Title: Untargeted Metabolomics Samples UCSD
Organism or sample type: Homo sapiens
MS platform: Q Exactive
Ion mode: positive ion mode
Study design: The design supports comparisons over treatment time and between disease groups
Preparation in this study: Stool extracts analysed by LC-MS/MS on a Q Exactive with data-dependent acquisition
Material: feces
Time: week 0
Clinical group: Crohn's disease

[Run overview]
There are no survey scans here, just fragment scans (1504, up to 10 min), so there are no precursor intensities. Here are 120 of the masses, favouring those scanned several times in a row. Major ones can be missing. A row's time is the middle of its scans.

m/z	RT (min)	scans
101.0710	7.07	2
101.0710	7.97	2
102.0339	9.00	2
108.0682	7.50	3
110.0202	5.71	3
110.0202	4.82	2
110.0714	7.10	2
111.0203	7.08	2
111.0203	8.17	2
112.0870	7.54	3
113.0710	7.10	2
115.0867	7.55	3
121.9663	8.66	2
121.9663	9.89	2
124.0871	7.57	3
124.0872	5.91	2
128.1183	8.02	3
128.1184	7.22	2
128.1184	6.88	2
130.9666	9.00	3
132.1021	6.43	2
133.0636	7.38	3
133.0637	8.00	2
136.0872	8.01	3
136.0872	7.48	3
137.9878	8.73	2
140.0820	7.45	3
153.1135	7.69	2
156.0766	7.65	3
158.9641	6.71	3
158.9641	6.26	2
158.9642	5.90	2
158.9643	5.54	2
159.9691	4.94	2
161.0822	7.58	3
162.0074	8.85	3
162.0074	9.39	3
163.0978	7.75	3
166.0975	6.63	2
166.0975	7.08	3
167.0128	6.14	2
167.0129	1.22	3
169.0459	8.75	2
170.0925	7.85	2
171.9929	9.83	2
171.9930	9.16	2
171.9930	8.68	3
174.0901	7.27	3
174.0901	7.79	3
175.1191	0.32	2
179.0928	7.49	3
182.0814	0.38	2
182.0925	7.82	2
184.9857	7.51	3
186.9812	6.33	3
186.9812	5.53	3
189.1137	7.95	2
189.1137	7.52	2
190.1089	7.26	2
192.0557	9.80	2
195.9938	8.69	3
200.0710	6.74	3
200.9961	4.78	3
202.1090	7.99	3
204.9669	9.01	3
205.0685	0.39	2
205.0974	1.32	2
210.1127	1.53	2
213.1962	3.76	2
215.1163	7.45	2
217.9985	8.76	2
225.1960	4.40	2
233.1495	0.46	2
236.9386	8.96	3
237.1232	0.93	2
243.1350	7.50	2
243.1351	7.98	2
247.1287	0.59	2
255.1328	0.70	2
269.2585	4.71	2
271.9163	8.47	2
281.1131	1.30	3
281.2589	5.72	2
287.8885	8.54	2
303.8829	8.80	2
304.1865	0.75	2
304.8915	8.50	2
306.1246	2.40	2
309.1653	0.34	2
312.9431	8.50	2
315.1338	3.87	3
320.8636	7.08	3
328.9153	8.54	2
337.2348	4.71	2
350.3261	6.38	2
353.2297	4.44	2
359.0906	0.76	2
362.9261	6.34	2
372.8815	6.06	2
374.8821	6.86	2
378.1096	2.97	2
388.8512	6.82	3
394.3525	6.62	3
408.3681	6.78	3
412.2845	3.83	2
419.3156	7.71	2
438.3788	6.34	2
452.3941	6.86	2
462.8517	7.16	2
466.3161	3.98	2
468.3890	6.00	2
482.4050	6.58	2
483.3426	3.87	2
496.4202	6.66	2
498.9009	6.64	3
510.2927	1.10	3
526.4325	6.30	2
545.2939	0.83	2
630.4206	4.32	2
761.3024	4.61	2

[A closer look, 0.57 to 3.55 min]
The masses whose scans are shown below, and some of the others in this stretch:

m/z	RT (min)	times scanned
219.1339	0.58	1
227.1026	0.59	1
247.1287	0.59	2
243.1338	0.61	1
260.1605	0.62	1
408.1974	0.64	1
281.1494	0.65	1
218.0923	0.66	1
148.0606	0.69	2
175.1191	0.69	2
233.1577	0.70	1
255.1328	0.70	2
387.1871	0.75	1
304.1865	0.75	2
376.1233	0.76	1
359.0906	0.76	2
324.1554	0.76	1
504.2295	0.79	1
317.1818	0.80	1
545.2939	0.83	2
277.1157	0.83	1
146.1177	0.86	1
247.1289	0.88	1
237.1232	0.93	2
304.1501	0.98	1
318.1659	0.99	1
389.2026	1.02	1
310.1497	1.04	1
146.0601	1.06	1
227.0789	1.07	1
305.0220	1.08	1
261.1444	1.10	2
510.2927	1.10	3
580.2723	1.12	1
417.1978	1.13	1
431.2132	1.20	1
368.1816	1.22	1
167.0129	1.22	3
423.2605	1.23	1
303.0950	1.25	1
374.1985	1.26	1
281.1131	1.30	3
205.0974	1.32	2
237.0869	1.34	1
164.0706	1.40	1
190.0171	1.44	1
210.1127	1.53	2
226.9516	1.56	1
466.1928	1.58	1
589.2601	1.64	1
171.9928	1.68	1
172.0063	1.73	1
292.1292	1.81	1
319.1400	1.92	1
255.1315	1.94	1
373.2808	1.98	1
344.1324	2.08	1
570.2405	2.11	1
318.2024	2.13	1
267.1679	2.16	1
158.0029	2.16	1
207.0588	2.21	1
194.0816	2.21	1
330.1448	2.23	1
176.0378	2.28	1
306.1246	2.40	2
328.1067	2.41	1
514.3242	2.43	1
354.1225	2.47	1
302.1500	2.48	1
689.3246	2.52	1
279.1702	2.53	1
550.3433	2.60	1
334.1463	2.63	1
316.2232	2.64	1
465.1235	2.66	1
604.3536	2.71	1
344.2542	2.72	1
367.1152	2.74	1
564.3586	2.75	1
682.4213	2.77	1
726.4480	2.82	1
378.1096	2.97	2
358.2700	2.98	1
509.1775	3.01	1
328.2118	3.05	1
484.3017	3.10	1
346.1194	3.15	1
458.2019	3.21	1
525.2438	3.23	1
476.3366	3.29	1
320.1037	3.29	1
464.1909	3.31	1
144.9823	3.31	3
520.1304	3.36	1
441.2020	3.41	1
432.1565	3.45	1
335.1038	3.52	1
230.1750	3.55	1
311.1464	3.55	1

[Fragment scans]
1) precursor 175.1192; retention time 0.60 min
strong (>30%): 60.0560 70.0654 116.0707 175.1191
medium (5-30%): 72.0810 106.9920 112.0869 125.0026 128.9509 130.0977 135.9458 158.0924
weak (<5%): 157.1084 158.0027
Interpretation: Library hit: Arginine; C6H14N4O2; [M+H]+; N=C(N)NCCCC(N)C(=O)O. (Organic acids and derivatives > Carboxylic acids and derivatives).
Peak formulas, by exact mass: 70.0654 = C4H8N+ loss of C2H7N3O2 | 72.0810 = C4H10N+ loss of C2H5N3O2 | 112.0869 = C5H10N3+ loss of CH5NO2 | 116.0707 = C5H10NO2+ loss of CH5N3 | 130.0977 = C5H12N3O+ loss of CH3NO | 157.1084 = C6H13N4O+ loss of H2O | 158.0924 = C6H12N3O2+ loss of NH3 | 175.1191 = C6H15N4O2+ precursor

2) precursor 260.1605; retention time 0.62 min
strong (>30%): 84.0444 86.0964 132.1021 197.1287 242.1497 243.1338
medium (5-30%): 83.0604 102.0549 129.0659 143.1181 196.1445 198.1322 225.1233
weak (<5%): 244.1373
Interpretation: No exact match. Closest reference: gamma-Glutamylleucine, CC(C)CC(N=C(O)CCC(N)C(=O)O)C(=O)O ([M+H]+ 261.1445), shifted by -0.9840 (+HN -O). (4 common, 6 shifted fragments) So [M+H]+ of C11H21N3O4. The scaffold is a hypothesis.
Peak formulas, by exact mass: 83.0604 = C4H7N2+ loss of C7H15NO4 | 84.0444 = C4H6NO+ loss of C7H16N2O3 | 86.0964 = C5H12N+ loss of C6H10N2O4 | 102.0549 = C4H8NO2+ loss of C7H14N2O2 | 129.0659 = C5H9N2O2+ loss of C6H13NO2 | 132.1021 = C6H14NO2+ loss of C5H8N2O2 | 197.1287 = C10H17N2O2+ loss of CH5NO2 | 242.1497 = C11H20N3O3+ loss of H2O | 243.1338 = C11H19N2O4+ loss of NH3

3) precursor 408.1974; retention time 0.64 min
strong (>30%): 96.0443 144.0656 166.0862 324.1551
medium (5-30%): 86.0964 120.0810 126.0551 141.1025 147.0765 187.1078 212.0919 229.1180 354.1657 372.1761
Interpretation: C16H30N3O9+; most likely C16H29N3O9 as [M+H]+. No structure assigned. Confidence 0.97.
Peak formulas, by exact mass: 86.0964 = C5H12N+ | 96.0443 = C5H6NO+ | 120.0810 = C8H10N+ | 126.0551 = C6H8NO2+ | 141.1025 = C7H13N2O+ | 144.0656 = C6H10NO3+ | 147.0765 = C5H11N2O3+ | 166.0862 = C9H12NO2+ | 187.1078 = C8H15N2O3+ | 212.0919 = C10H14NO4+ loss of C6H16N2O5 | 229.1180 = C10H17N2O4+ loss of C6H13NO5 | 324.1551 = C15H22N3O5+ | 354.1657 = C16H24N3O6+ loss of 3 H2O | 372.1761 = C16H26N3O7+ loss of 2 H2O

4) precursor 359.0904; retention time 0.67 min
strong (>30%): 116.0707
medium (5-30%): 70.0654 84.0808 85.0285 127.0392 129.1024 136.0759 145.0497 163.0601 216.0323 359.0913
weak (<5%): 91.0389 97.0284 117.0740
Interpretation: C14H19N2O7S+; most likely C14H18N2O7S as [M+H]+. No structure assigned. Confidence 0.96. Class: Carboxylic acids and derivatives.
Peak formulas, by exact mass: 70.0654 = C4H8N+ | 84.0808 = C5H10N+ | 85.0285 = C4H5O2+ | 91.0389 = C3H7O3+ | 116.0707 = C5H10NO2+ | 127.0392 = C6H7O3+ | 129.1024 = C6H13N2O+ | 136.0759 = C8H10NO+ | 145.0497 = C6H9O4+ | 163.0601 = C6H11O5+ loss of C8H8N2O2S | 216.0323 = C8H10NO4S+ loss of C6H9NO3 | 359.0913 = C14H19N2O7S+ precursor
Candidates for C14H18N2O7S [M+H]+, with the chance of each: NC(Cc1ccc(OS(=O)(=O)O)cc1)C(=O)N1CCCC1C(=O)O (in silico) (0.21) | not listed (0.79)

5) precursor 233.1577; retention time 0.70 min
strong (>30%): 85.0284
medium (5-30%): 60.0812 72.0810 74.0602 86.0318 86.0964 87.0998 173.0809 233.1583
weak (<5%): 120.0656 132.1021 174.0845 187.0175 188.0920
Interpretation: The ion is C11H22NO4+. Confidence 0.98. Class: Fatty Acyls. What was isolated is the M+1 isotope of that ion.

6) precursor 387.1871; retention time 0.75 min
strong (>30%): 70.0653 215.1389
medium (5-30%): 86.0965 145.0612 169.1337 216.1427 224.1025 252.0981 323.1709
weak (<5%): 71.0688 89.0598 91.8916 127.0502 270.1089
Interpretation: Elutes with scan 1, and together they fit one molecule, C6H14N4O2, as [M+H]+ there and [2M+K]+ here. Going by this scan only: C16H27N4O7+; most likely C16H26N4O7 as [M+H]+. No structure assigned. Confidence 0.96. Class: Polypeptides.
Peak formulas, by exact mass: 70.0653 = C4H8N+ | 86.0965 = C5H12N+ | 89.0598 = C4H9O2+ | 145.0612 = C5H9N2O3+ | 169.1337 = C9H17N2O+ | 215.1389 = C10H19N2O3+ loss of C6H8N2O4 | 224.1025 = C10H14N3O3+ loss of C6H13NO4 | 252.0981 = C11H14N3O4+ loss of C5H13NO3 | 270.1089 = C11H16N3O5+ loss of C5H11NO2 | 323.1709 = C15H23N4O4+ loss of CH2O2 + H2O
Candidates for C16H26N4O7 [M+H]+, with the chance of each: CC(C)C(NC(=O)C1CCCN1C(=O)CNC(=O)C(N)CC(=O)O)C(=O)O (in silico) (0.19) | not listed (0.81)

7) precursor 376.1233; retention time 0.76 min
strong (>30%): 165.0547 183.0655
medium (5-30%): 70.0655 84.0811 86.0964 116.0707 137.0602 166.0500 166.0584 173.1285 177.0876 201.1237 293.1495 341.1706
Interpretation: The ion is C15H22NO10+. Confidence 0.99. Class: Organooxygen compounds.
Peak formulas, by exact mass: 137.0602 = C8H9O2+ | 165.0547 = C9H9O3+ | 166.0500 = C8H8NO3+ | 183.0655 = C9H11O4+ loss of C6H11NO6

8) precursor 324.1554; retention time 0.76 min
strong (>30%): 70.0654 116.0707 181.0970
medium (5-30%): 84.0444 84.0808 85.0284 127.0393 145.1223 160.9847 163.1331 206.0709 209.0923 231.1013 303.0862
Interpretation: C15H22N3O5+; most likely C15H21N3O5 as [M+H]+. No structure assigned. Confidence 0.92.
Peak formulas, by exact mass: 70.0654 = C4H8N+ | 84.0444 = C4H6NO+ | 84.0808 = C5H10N+ | 85.0284 = C4H5O2+ | 116.0707 = C5H10NO2+ | 127.0393 = C6H7O3+ loss of C9H15N3O2 | 145.1223 = C8H17O2+ loss of C7H5N3O3 | 181.0970 = C9H13N2O2+ loss of C6H9NO3 | 206.0709 = C13H8N3+ | 209.0923 = C10H13N2O3+ loss of C5H9NO2 | 231.1013 = C14H15O3+ loss of CH7N3O2
Candidates, with the chance of each: O=C1CCC(C(=O)N2CCCC2C(=O)N2CCCC2C(=O)O)N1 as [M+H]+ (in silico) (0.23) | Glu-Pro-Pro, NC(CCC(=O)O)C(=O)N1CCCC1C(=O)N1CCCC1C(=O)O as [M+H-H2O]+ (0.05) | not listed (0.72)

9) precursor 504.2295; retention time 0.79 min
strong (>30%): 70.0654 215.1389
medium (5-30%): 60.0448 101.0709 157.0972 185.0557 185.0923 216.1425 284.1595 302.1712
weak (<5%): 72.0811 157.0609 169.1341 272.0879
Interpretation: C20H34N5O10+; most likely C20H33N5O10 as [M+H]+. No structure assigned. Confidence 0.99.
Peak formulas, by exact mass: 60.0448 = C2H6NO+ | 70.0654 = C4H8N+ | 101.0709 = C4H9N2O+ | 157.0609 = C6H9N2O3+ | 157.0972 = C7H13N2O2+ | 185.0557 = C7H9N2O4+ | 185.0923 = C8H13N2O3+ | 215.1389 = C10H19N2O3+ | 272.0879 = C10H14N3O6+ | 302.1712 = C13H24N3O5+
Candidates for C20H33N5O10 [M+H]+, with the chance of each: CC(C)C(NC(=O)C1CCCN1C(=O)C(CO)NC(=O)C(CC(=O)O)NC(=O)C(N)CO)C(=O)O (in silico) (0.19) | not listed (0.81)

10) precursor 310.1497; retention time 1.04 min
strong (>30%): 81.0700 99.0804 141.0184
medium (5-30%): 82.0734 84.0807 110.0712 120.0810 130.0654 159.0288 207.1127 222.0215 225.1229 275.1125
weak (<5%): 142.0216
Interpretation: C12H24NO8+; most likely C12H20O8 as [M+NH4]+. No structure assigned. Confidence 0.95.
Peak formulas, by exact mass: 81.0700 = C6H9+ | 99.0804 = C6H11O+ | 141.0184 = C6H5O4+ | 159.0288 = C6H7O5+ | 275.1125 = C12H19O7+ loss of H2O + NH3
Candidates for C12H20O8 [M+NH4]+, with the chance of each: O=C(O)C1OC(OC2CCCCC2O)C(O)C(O)C1O (0.10) | O=C(O)C1OC(OC2CCC(O)CC2)C(O)C(O)C1O (in silico) (0.04) | not listed (0.86)

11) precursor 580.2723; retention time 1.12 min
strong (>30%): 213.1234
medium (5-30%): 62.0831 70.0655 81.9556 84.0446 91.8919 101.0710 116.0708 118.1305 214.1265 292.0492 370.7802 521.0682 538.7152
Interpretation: C25H38N7O9+; most likely C25H37N7O9 as [M+H]+. No structure assigned. Confidence 0.93. Class: Polypeptides.
Peak formulas, by exact mass: 70.0655 = C4H8N+ | 84.0446 = C4H6NO+ | 101.0710 = C4H9N2O+ | 116.0708 = C5H10NO2+ | 213.1234 = C10H17N2O3+
Candidates for C25H37N7O9 [M+H]+, with the chance of each: NC(=O)CCC(NC(=O)C1CCC(=O)N1)C(=O)NC(CCC(N)=O)C(=O)N1CCCC1C(=O)N1CCCC1C(=O)O (in silico) (0.23) | not listed (0.77)

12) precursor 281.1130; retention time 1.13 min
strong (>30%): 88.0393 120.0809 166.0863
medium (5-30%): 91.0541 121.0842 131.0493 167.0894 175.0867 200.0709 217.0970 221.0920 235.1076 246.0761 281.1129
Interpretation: [M+H]+ of Asp-Phe (C13H16N2O5); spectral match. NC(CC(=O)O)C(O)=NC(Cc1ccccc1)C(=O)O.
Peak formulas, by exact mass: 88.0393 = C3H6NO2+ loss of C10H11NO3 | 91.0541 = C7H7+ benzyl/tropylium | 120.0809 = C8H10N+ phenylalanine immonium | 131.0493 = C9H7O+ loss of C4H10N2O4 | 166.0863 = C9H12NO2+ loss of C4H5NO3 | 175.0867 = C10H11N2O+ loss of C3H6O4 | 200.0709 = C12H10NO2+ | 217.0970 = C12H13N2O2+ loss of CH2O2 + H2O | 221.0920 = C11H13N2O3+ loss of C2H4O2 | 235.1076 = C12H15N2O3+ loss of CH2O2 | 246.0761 = C13H12NO4+ loss of H2O + NH3 | 281.1129 = C13H17N2O5+ precursor

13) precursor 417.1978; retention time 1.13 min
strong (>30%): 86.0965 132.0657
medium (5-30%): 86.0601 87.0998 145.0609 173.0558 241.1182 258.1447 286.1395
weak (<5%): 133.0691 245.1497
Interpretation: C17H29N4O8+; most likely C17H28N4O8 as [M+H]+. No structure assigned. Confidence 1.00. Class: Carboxylic acids and derivatives.
Peak formulas, by exact mass: 86.0601 = C4H8NO+ | 86.0965 = C5H12N+ | 132.0657 = C5H10NO3+ | 145.0609 = C5H9N2O3+ | 173.0558 = C6H9N2O4+ | 241.1182 = C11H17N2O4+ loss of C6H12N2O4 | 258.1447 = C11H20N3O4+ loss of C6H9NO4 | 286.1395 = C12H20N3O5+ loss of C5H9NO3
Candidates for C17H28N4O8 [M+H]+, with the chance of each: CCC(C)C(NC(=O)C(CC(=O)O)NC(=O)CN)C(=O)N1CC(O)CC1C(=O)O (in silico) (0.07) | CC(C)CC(NC(=O)CNC(=O)C(N)CC(=O)O)C(=O)N1CC(O)CC1C(=O)O (in silico) (0.07) | CCC(C)C(NC(=O)CNC(=O)C(N)CC(=O)O)C(=O)N1CC(O)CC1C(=O)O (in silico) (0.04) | not listed (0.82)

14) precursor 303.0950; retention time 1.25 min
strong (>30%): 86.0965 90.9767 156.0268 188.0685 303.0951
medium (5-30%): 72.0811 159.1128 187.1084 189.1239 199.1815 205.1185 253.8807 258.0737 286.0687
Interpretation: Appears at about the same time as scan 12, and the two masses fit one molecule, C13H16N2O5, as [M+H]+ there and [M+Na]+ here. The ion is then C13H16N2NaO5+.
Peak formulas, by exact mass: 72.0811 = C4H10N+ | 86.0965 = C5H12N+ | 156.0268 = C4H7NNaO4+ loss of C9H9NO | 188.0685 = C9H11NNaO2+ loss of C4H5NO3 | 258.0737 = C12H13NNaO4+ loss of CH3NO | 286.0687 = C13H13NNaO5+ loss of NH3 | 303.0951 = C13H16N2NaO5+ precursor
Candidates for C13H16N2O5 [M+Na]+, with the chance of each: beta-aspartyl-phenylalanine, NC(CC(=O)NC(Cc1ccccc1)C(=O)O)C(=O)O (0.06) | Asp-Phe, NC(CC(=O)O)C(=O)NC(Cc1ccccc1)C(=O)O (0.05) | not listed (0.89)

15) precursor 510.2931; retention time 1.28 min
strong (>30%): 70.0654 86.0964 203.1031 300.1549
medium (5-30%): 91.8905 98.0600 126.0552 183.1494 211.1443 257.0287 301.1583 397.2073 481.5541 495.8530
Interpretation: C24H40N5O7+; most likely C24H39N5O7 as [M+H]+. No structure assigned. Confidence 0.92. Class: Polypeptides.
Peak formulas, by exact mass: 70.0654 = C4H8N+ | 86.0964 = C5H12N+ | 98.0600 = C5H8NO+ | 126.0552 = C6H8NO2+ | 183.1494 = C10H19N2O+ | 203.1031 = C8H15N2O4+ | 211.1443 = C11H19N2O2+ | 300.1549 = C13H22N3O5+ | 397.2073 = C18H29N4O6+ loss of C6H11NO

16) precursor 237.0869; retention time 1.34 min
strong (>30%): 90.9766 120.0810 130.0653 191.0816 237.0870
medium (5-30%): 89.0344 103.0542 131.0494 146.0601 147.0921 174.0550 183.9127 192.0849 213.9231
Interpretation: C11H13N2O4+; most likely C11H12N2O4 as [M+H]+. No structure assigned. Confidence 0.95.
Peak formulas, by exact mass: 89.0344 = C2H5N2O2+ loss of C9H8O2 | 103.0542 = C8H7+ loss of C3H6N2O4 | 120.0810 = C8H10N+ loss of C3H3NO4 | 130.0653 = C9H8N+ loss of C2H5NO4 | 131.0494 = C9H7O+ loss of C2H6N2O3 | 146.0601 = C9H8NO+ loss of C2H5NO3 | 147.0921 = C9H11N2+ loss of C2H2O4 | 174.0550 = C10H8NO2+ loss of CH5NO2 | 191.0816 = C10H11N2O2+ loss of CH2O2 | 237.0870 = C11H13N2O4+ precursor
Candidates for C11H12N2O4 [M+H]+, with the chance of each: N=C(NC(Cc1ccccc1)C(=O)O)C(=O)O (in silico) (0.14) | O=C(O)C(Cc1ccccc1)N1C=C(O)ON1 (0.05) | NC(=O)C(=O)NC(Cc1ccccc1)C(=O)O (in silico) (0.04) | not listed (0.77)

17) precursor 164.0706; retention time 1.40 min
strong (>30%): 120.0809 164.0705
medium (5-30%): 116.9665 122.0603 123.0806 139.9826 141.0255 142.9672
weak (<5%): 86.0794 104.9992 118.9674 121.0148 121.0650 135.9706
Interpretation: Best ion formula, uncertain: C9H10NO2+. Confidence 0.61.
Peak formulas, by exact mass: 120.0809 = C8H10N+ loss of CO2 | 121.0650 = C8H9O+ loss of HNCO | 122.0603 = C7H8NO+ loss of C2H2O | 164.0705 = C9H10NO2+ precursor

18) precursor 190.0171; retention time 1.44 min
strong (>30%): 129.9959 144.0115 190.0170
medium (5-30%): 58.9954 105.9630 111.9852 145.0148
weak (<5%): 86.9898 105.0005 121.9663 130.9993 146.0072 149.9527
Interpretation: C6H8NO4S+; most likely C6H7NO4S as [M+H]+. No structure assigned. Confidence 0.94.
Peak formulas, by exact mass: 58.9954 = C2H3S+ loss of C4H5NO4 | 111.9852 = C4H2NOS+ loss of C2H6O3 | 129.9959 = C4H4NO2S+ loss of C2H4O2 | 144.0115 = C5H6NO2S+ loss of CH2O2 | 190.0170 = C6H8NO4S+ precursor
Candidates for C6H7NO4S [M+H]+, with the chance of each: COC(=O)C1=NC(C(=O)O)CS1 (in silico) (0.13) | Lanthionine ketimine, O=C(O)C1=NC(C(=O)O)CSC1 (0.10) | O=C(O)CC1N=C(C(=O)O)CS1 (0.09) | not listed (0.68)

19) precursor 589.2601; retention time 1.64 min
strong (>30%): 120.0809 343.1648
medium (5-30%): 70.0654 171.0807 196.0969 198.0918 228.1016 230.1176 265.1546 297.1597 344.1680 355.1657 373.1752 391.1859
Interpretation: Best ion formula, uncertain: C26H41N2O13+. Confidence 0.65.
Peak formulas, by exact mass: 70.0654 = C4H8N+ | 120.0809 = C8H10N+ | 171.0807 = C12H11O+ | 196.0969 = C10H14NO3+ | 198.0918 = C13H12NO+ | 228.1016 = C14H14NO2+ | 230.1176 = C14H16NO2+ | 265.1546 = C14H21N2O3+ | 297.1597 = C18H21N2O2+ | 391.1859 = C20H27N2O6+ loss of C6H14O7

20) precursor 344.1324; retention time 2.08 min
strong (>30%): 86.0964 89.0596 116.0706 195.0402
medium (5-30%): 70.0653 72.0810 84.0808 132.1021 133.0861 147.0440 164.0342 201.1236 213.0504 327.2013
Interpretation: Fragments with one fitting formula: 133.0861 C6H13O3+, 132.1021 C6H14NO2+, 116.0706 C5H10NO2+, 89.0596 C4H9O2+, 86.0964 C5H12N+, 84.0808 C5H10N+, 72.0810 C4H10N+, 70.0653 C4H8N+. Commonly read as 133.0861 (polyethylene glycol unit), 89.0596 (polyethylene glycol unit), 86.0964 (leucine or isoleucine immonium), though other structures fit.

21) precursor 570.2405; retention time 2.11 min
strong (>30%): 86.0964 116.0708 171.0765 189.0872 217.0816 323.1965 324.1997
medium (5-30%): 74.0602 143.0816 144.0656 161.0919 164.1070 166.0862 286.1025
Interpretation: Fragments with one fitting formula: 171.0765 C7H11N2O3+, 164.1070 C10H14NO+, 161.0919 C6H13N2O3+, 144.0656 C6H10NO3+, 143.0816 C6H11N2O2+, 116.0708 C5H10NO2+, 86.0964 C5H12N+, 74.0602 C3H8NO+. Commonly read as 86.0964 (leucine or isoleucine immonium), though other structures fit. Candidate ion formulas, none certain: C24H36N5O11+ 0.13.

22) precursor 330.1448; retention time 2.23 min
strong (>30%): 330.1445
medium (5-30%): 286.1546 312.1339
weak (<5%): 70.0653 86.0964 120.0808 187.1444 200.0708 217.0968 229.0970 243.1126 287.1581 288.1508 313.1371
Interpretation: Tentatively O=C(O)c1cn(C2CC2)c2cc(N3CCNCC3)c(O)cc2c1=O or a related isomer (C17H19N3O4, [M+H]+). Confidence 0.50.
Peak formulas, by exact mass: 70.0653 = C4H8N+ | 86.0964 = C5H12N+ | 120.0808 = C8H10N+ | 200.0708 = C12H10NO2+ loss of C5H10N2O2 | 217.0968 = C12H13N2O2+ loss of C5H7NO2 | 229.0970 = C13H13N2O2+ loss of C4H7NO2 | 243.1126 = C14H15N2O2+ loss of C3H5NO2 | 286.1546 = C16H20N3O2+ loss of CO2 | 312.1339 = C17H18N3O3+ loss of H2O | 330.1445 = C17H20N3O4+ precursor
Candidates for C17H19N3O4 [M+H]+, with the chance of each: O=C(O)c1cn(C2CC2)c2cc(N3CCNCC3)c(O)cc2c1=O (0.14) | CC1COc2c(N3CCNCC3)ccc3c(=O)c(C(=O)O)cn1c23 (in silico) (0.03) | not listed (0.83)

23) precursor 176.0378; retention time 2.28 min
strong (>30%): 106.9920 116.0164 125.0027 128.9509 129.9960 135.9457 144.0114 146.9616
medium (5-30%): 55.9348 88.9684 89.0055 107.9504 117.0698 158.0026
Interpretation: Precursor loses CH4O to 144.0114, C2H6O to 129.9960, C2H4O2 to 116.0164.

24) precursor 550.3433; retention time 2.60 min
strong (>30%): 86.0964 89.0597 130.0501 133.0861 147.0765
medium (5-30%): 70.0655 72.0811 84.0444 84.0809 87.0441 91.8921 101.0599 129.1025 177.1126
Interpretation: Best ion formula, uncertain: C23H52NO13+. Confidence 0.68.
Peak formulas, by exact mass: 87.0441 = C4H7O2+ | 89.0597 = C4H9O2+ | 101.0599 = C5H9O2+ | 133.0861 = C6H13O3+ | 177.1126 = C8H17O4+

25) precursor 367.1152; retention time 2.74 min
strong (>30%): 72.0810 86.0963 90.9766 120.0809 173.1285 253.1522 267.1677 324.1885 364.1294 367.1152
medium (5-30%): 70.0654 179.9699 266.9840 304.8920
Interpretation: Fragments with one fitting formula: 173.1285 C8H17N2O2+, 120.0809 C8H10N+, 86.0963 C5H12N+, 72.0810 C4H10N+, 70.0654 C4H8N+. Commonly read as 120.0809 (phenylalanine immonium), 86.0963 (leucine or isoleucine immonium), 70.0654 (proline immonium), though other structures fit.

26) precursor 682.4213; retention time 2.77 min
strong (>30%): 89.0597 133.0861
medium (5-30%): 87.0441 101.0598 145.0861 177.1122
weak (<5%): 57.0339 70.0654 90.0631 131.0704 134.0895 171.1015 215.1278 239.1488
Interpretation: C29H64NO16+; most likely C29H60O16 as [M+NH4]+. No structure assigned. Confidence 0.79.
Peak formulas, by exact mass: 87.0441 = C4H7O2+ | 89.0597 = C4H9O2+ | 101.0598 = C5H9O2+ | 133.0861 = C6H13O3+ | 145.0861 = C7H13O3+ | 177.1122 = C8H17O4+
Candidates for C29H60O16 [M+NH4]+, with the chance of each: OCCOCCOCCOCCOCCOCCOCCOCC(O)COCCOCCOCCOCCOCCOCCO (in silico) (0.09) | COC(O)COCCOCCOCCOCCOCCOCCOCCOCCOCCOCCOCCOCCOCCO (0.05) | OCCOCCOCCOCCOCCOCCOCC(O)CC(O)COCCOCCOCCOCCOCCOCCO (in silico) (0.03) | not listed (0.83)

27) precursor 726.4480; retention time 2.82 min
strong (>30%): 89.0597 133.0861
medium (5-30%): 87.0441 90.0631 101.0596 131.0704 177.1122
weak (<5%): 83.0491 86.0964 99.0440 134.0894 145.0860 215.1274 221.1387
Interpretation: C31H68NO17+; most likely C31H64O17 as [M+NH4]+. No structure assigned. Confidence 0.81. Class: Glycerolipids.
Peak formulas, by exact mass: 87.0441 = C4H7O2+ | 89.0597 = C4H9O2+ | 99.0440 = C5H7O2+ | 101.0596 = C5H9O2+ | 131.0704 = C6H11O3+ | 133.0861 = C6H13O3+ | 145.0860 = C7H13O3+ | 177.1122 = C8H17O4+
Candidates for C31H64O17 [M+NH4]+, with the chance of each: OCCOCCOCCOCCOCCOCCOCCOCC(O)COCCOCCOCCOCCOCCOCCOCCO (in silico) (0.07) | OCCOCCOCCOCCOCCOCCOCCOCCOCC(O)COCCOCCOCCOCCOCCOCCO (in silico) (0.03) | not listed (0.90)

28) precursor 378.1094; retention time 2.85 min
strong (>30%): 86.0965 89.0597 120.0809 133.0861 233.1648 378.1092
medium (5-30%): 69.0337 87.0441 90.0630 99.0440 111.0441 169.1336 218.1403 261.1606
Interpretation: Fragments with one fitting formula: 169.1336 C9H17N2O+, 133.0861 C6H13O3+, 120.0809 C8H10N+, 111.0441 C6H7O2+, 99.0440 C5H7O2+, 89.0597 C4H9O2+, 87.0441 C4H7O2+, 86.0965 C5H12N+, 69.0337 C4H5O+. Commonly read as 133.0861 (polyethylene glycol unit), 120.0809 (phenylalanine immonium), 89.0597 (polyethylene glycol unit), though other structures fit. Candidate ion formulas, none certain: C15H21N3NaO5S+ 0.22.

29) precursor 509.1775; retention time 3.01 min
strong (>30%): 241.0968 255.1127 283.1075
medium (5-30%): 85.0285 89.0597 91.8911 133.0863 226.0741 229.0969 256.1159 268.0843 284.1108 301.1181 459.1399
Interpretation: Fragments with one fitting formula: 133.0863 C6H13O3+, 89.0597 C4H9O2+, 85.0285 C4H5O2+. Commonly read as 89.0597 (polyethylene glycol unit), though other structures fit. Candidate ion formulas, none certain: C24H33N2O6S2+ 0.12.

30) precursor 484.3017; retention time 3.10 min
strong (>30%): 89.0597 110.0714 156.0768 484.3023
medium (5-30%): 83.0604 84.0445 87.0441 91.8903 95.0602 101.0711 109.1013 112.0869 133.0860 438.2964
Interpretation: C24H42N3O7+; most likely C24H41N3O7 as [M+H]+. No structure assigned. A better scan would help confirm this. Confidence 0.77.
Peak formulas, by exact mass: 83.0604 = C4H7N2+ | 84.0445 = C4H6NO+ | 87.0441 = C4H7O2+ | 95.0602 = C5H7N2+ | 101.0711 = C4H9N2O+ | 109.1013 = C8H13+ | 110.0714 = C5H8N3+ | 112.0869 = C5H10N3+ | 156.0768 = C6H10N3O2+ | 438.2964 = C23H40N3O5+ loss of CH2O2 | 484.3023 = C24H42N3O7+ precursor

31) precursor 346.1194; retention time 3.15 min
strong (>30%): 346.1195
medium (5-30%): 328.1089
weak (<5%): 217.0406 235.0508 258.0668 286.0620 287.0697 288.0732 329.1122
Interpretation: [M+H]+ of C17H16FN3O4, probably 3-oxociprofloxacin, O=C1CN(c2cc3c(cc2F)c(=O)c(C(=O)O)cn3C2CC2)CCN1. Confidence 0.71.
Peak formulas, by exact mass: 286.0620 = C14H9FN3O3+ loss of C3H8O | 287.0697 = C14H10FN3O3+• | 328.1089 = C17H15FN3O3+ loss of H2O | 346.1195 = C17H17FN3O4+ precursor
Candidates for C17H16FN3O4 [M+H]+, with the chance of each: 3-oxociprofloxacin, O=C1CN(c2cc3c(cc2F)c(=O)c(C(=O)O)cn3C2CC2)CCN1 (0.71) | not listed (0.29)

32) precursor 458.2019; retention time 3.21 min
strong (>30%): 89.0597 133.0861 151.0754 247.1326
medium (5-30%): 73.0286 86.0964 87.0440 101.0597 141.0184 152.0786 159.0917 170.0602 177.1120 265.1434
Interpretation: Best ion formula, uncertain: C21H32NO10+. Confidence 0.58.
Peak formulas, by exact mass: 73.0286 = C3H5O2+ | 87.0440 = C4H7O2+ | 89.0597 = C4H9O2+ | 101.0597 = C5H9O2+ | 133.0861 = C6H13O3+ | 141.0184 = C6H5O4+ | 151.0754 = C9H11O2+ | 170.0602 = C11H8NO+ | 177.1120 = C8H17O4+ | 247.1326 = C15H19O3+ | 265.1434 = C15H21O4+ loss of C6H11NO6

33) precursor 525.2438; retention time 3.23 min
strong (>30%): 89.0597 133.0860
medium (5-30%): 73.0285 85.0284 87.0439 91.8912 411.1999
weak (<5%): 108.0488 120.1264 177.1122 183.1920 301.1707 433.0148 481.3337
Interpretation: Fragments with one fitting formula: 133.0860 C6H13O3+, 89.0597 C4H9O2+, 87.0439 C4H7O2+, 85.0284 C4H5O2+, 73.0285 C3H5O2+. Commonly read as 133.0860 (polyethylene glycol unit), 89.0597 (polyethylene glycol unit), though other structures fit. Candidate ion formulas, none certain: C25H37N2O10+ 0.36.

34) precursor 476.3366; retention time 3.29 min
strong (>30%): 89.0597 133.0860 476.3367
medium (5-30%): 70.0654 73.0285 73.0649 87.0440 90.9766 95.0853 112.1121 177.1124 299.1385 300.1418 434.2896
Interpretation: Best ion formula, uncertain: C28H46NO5+. This spectrum alone may not be enough to confirm it. Confidence 0.78.
Peak formulas, by exact mass: 73.0285 = C3H5O2+ | 73.0649 = C4H9O+ | 87.0440 = C4H7O2+ | 95.0853 = C7H11+ | 434.2896 = C25H40NO5+ loss of C3H6 | 476.3367 = C28H46NO5+ precursor

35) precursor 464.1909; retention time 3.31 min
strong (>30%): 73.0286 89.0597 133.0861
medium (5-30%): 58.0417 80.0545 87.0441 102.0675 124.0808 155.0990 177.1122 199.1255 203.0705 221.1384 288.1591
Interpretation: Best ion formula, uncertain: C23H30NO9+. A better scan would help confirm this. Confidence 0.90.
Peak formulas, by exact mass: 73.0286 = C3H5O2+ | 87.0441 = C4H7O2+ | 89.0597 = C4H9O2+ | 133.0861 = C6H13O3+ | 177.1122 = C8H17O4+ | 203.0705 = C12H11O3+ | 221.1384 = C10H21O5+ | 288.1591 = C17H22NO3+ loss of C6H8O6

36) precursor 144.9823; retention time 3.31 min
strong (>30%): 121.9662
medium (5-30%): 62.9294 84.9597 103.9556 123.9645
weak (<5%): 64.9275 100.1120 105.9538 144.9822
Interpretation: Likely inorganic or metal-containing ion. Confidence 0.80.

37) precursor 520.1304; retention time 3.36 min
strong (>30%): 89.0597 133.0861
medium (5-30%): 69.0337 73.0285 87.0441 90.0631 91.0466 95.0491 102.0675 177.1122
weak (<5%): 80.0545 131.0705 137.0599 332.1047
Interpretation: Fragments with one fitting formula: 133.0861 C6H13O3+, 95.0491 C6H7O+, 89.0597 C4H9O2+, 87.0441 C4H7O2+, 73.0285 C3H5O2+, 69.0337 C4H5O+. Commonly read as 133.0861 (polyethylene glycol unit), 89.0597 (polyethylene glycol unit), though other structures fit. Candidate ion formulas, none certain: C20H26NO15+ 0.40.

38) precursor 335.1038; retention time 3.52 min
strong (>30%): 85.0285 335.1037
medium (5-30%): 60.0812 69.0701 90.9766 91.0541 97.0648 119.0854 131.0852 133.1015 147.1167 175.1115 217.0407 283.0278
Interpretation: Fragments with one fitting formula: 147.1167 C11H15+, 133.1015 C10H13+, 131.0852 C10H11+, 119.0854 C9H11+, 97.0648 C6H9O+, 91.0541 C7H7+, 85.0285 C4H5O2+, 69.0701 C5H9+, 60.0812 C3H10N+. Commonly read as 85.0285 (the acylcarnitine marker), though other structures fit.

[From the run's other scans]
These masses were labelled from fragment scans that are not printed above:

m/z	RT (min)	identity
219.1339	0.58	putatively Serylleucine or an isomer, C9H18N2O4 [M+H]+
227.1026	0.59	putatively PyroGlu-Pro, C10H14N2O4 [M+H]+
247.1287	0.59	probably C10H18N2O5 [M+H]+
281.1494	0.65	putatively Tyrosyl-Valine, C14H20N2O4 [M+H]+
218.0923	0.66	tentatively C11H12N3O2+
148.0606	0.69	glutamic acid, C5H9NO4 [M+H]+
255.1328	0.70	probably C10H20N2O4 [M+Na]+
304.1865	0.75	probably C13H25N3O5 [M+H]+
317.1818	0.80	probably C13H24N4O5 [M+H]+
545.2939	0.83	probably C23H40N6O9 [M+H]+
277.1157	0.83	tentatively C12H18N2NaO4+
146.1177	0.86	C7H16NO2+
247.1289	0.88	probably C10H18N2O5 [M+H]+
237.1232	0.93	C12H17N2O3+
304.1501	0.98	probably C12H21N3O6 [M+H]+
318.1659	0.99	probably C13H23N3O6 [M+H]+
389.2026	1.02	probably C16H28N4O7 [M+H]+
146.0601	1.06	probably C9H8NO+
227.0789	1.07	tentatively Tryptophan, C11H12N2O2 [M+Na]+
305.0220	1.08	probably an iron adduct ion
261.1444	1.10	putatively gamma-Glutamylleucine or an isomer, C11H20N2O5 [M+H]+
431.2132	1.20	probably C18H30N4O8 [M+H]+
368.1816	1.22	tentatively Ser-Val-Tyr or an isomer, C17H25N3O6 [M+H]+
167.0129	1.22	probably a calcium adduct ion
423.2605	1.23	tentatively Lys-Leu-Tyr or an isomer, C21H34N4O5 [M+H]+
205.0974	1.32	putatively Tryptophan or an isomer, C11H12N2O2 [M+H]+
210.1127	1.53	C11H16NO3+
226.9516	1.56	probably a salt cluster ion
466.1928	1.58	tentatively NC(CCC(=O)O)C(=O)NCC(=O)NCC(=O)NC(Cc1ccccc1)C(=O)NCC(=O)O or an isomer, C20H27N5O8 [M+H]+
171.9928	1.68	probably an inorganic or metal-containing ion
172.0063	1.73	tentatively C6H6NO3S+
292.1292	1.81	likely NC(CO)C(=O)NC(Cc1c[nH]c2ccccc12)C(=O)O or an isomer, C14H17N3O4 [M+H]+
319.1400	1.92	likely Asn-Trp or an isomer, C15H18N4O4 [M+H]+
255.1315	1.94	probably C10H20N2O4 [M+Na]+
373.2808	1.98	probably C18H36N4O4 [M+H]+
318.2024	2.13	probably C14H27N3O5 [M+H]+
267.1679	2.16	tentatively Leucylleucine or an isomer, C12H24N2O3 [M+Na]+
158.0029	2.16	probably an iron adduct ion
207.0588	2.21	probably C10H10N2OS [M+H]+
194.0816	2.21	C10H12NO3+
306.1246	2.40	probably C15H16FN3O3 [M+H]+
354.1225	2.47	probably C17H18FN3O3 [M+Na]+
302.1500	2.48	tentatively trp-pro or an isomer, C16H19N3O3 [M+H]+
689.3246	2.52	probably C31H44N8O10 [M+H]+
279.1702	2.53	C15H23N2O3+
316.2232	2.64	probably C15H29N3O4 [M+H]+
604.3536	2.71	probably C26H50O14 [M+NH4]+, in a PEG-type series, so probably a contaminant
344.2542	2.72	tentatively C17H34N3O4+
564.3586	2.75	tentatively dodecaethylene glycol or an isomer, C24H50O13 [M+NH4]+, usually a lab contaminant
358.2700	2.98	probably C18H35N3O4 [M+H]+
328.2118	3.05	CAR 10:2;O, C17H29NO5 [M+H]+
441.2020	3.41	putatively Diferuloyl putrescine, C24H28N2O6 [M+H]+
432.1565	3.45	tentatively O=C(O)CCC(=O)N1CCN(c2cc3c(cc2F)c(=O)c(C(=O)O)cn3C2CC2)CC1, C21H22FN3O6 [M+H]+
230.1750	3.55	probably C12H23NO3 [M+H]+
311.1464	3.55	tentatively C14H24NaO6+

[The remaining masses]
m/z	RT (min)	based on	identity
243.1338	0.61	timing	probably [M+H-NH3]+ of the molecule that gives 260.1605 (C11H21N3O4)
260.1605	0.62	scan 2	probably C11H21N3O4 [M+H]+
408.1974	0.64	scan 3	probably C16H29N3O9 [M+H]+
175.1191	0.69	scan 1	putatively Arginine, C6H14N4O2 [M+H]+
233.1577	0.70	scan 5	perhaps an isotope peak of C11H22NO4+
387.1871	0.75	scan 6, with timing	probably C16H26N4O7 [M+H]+, though it may just be [2M+K]+ of the molecule that gives 175.1191 (putatively Arginine)
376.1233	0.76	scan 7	C15H22NO10+
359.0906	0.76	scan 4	probably C14H18N2O7S [M+H]+
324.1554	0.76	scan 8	probably C15H21N3O5 [M+H]+
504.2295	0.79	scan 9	probably C20H33N5O10 [M+H]+
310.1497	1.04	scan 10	probably C12H20O8 [M+NH4]+
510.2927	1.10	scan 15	probably C24H39N5O7 [M+H]+
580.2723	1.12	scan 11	probably C25H37N7O9 [M+H]+
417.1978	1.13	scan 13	probably C17H28N4O8 [M+H]+
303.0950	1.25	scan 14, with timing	probably [M+Na]+ of the molecule that gives 281.1131 (putatively Asp-Phe)
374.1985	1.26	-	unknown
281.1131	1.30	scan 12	putatively Asp-Phe, C13H16N2O5 [M+H]+
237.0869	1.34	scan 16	probably C11H12N2O4 [M+H]+
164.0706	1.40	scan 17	tentatively C9H10NO2+
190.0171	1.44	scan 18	probably C6H7NO4S [M+H]+
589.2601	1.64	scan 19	tentatively C26H41N2O13+
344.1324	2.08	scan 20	unknown
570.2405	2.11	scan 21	unknown
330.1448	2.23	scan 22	tentatively O=C(O)c1cn(C2CC2)c2cc(N3CCNCC3)c(O)cc2c1=O or an isomer, C17H19N3O4 [M+H]+
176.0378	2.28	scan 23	unknown
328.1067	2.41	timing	probably [M+Na]+ of the molecule that gives 306.1246 (C15H16FN3O3)
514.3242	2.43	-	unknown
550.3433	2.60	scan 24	tentatively C23H52NO13+, in a PEG-type series, so probably a contaminant
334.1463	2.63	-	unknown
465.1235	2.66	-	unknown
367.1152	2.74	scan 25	unknown
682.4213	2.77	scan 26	probably C29H60O16 [M+NH4]+, in a PEG-type series, so probably a contaminant
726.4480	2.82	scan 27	probably C31H64O17 [M+NH4]+, in a PEG-type series, so probably a contaminant
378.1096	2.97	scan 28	unknown
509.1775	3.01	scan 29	unknown
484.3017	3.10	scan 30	probably C24H41N3O7 [M+H]+
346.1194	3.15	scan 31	likely 3-oxociprofloxacin, C17H16FN3O4 [M+H]+
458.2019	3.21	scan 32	tentatively C21H32NO10+
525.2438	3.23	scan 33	unknown
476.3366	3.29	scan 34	tentatively C28H46NO5+
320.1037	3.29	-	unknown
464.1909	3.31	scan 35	tentatively C23H30NO9+
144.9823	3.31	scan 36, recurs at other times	probably an inorganic or metal-containing ion (perhaps background, or a peak's tail)
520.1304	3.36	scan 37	unknown
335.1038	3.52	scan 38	unknown

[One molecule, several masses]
- At 0.62 min, 2 masses probably come from one molecule, C11H21N3O4: 260.1605 [M+H]+ and 243.1338 [M+H-NH3]+.
- At 1.30 min, 2 masses probably come from one molecule, putatively Asp-Phe (C13H16N2O5): 281.1131 [M+H]+ and 303.0950 [M+Na]+.
- At 2.40 min, 2 masses probably come from one molecule, C15H16FN3O3: 306.1246 [M+H]+ and 328.1067 [M+Na]+.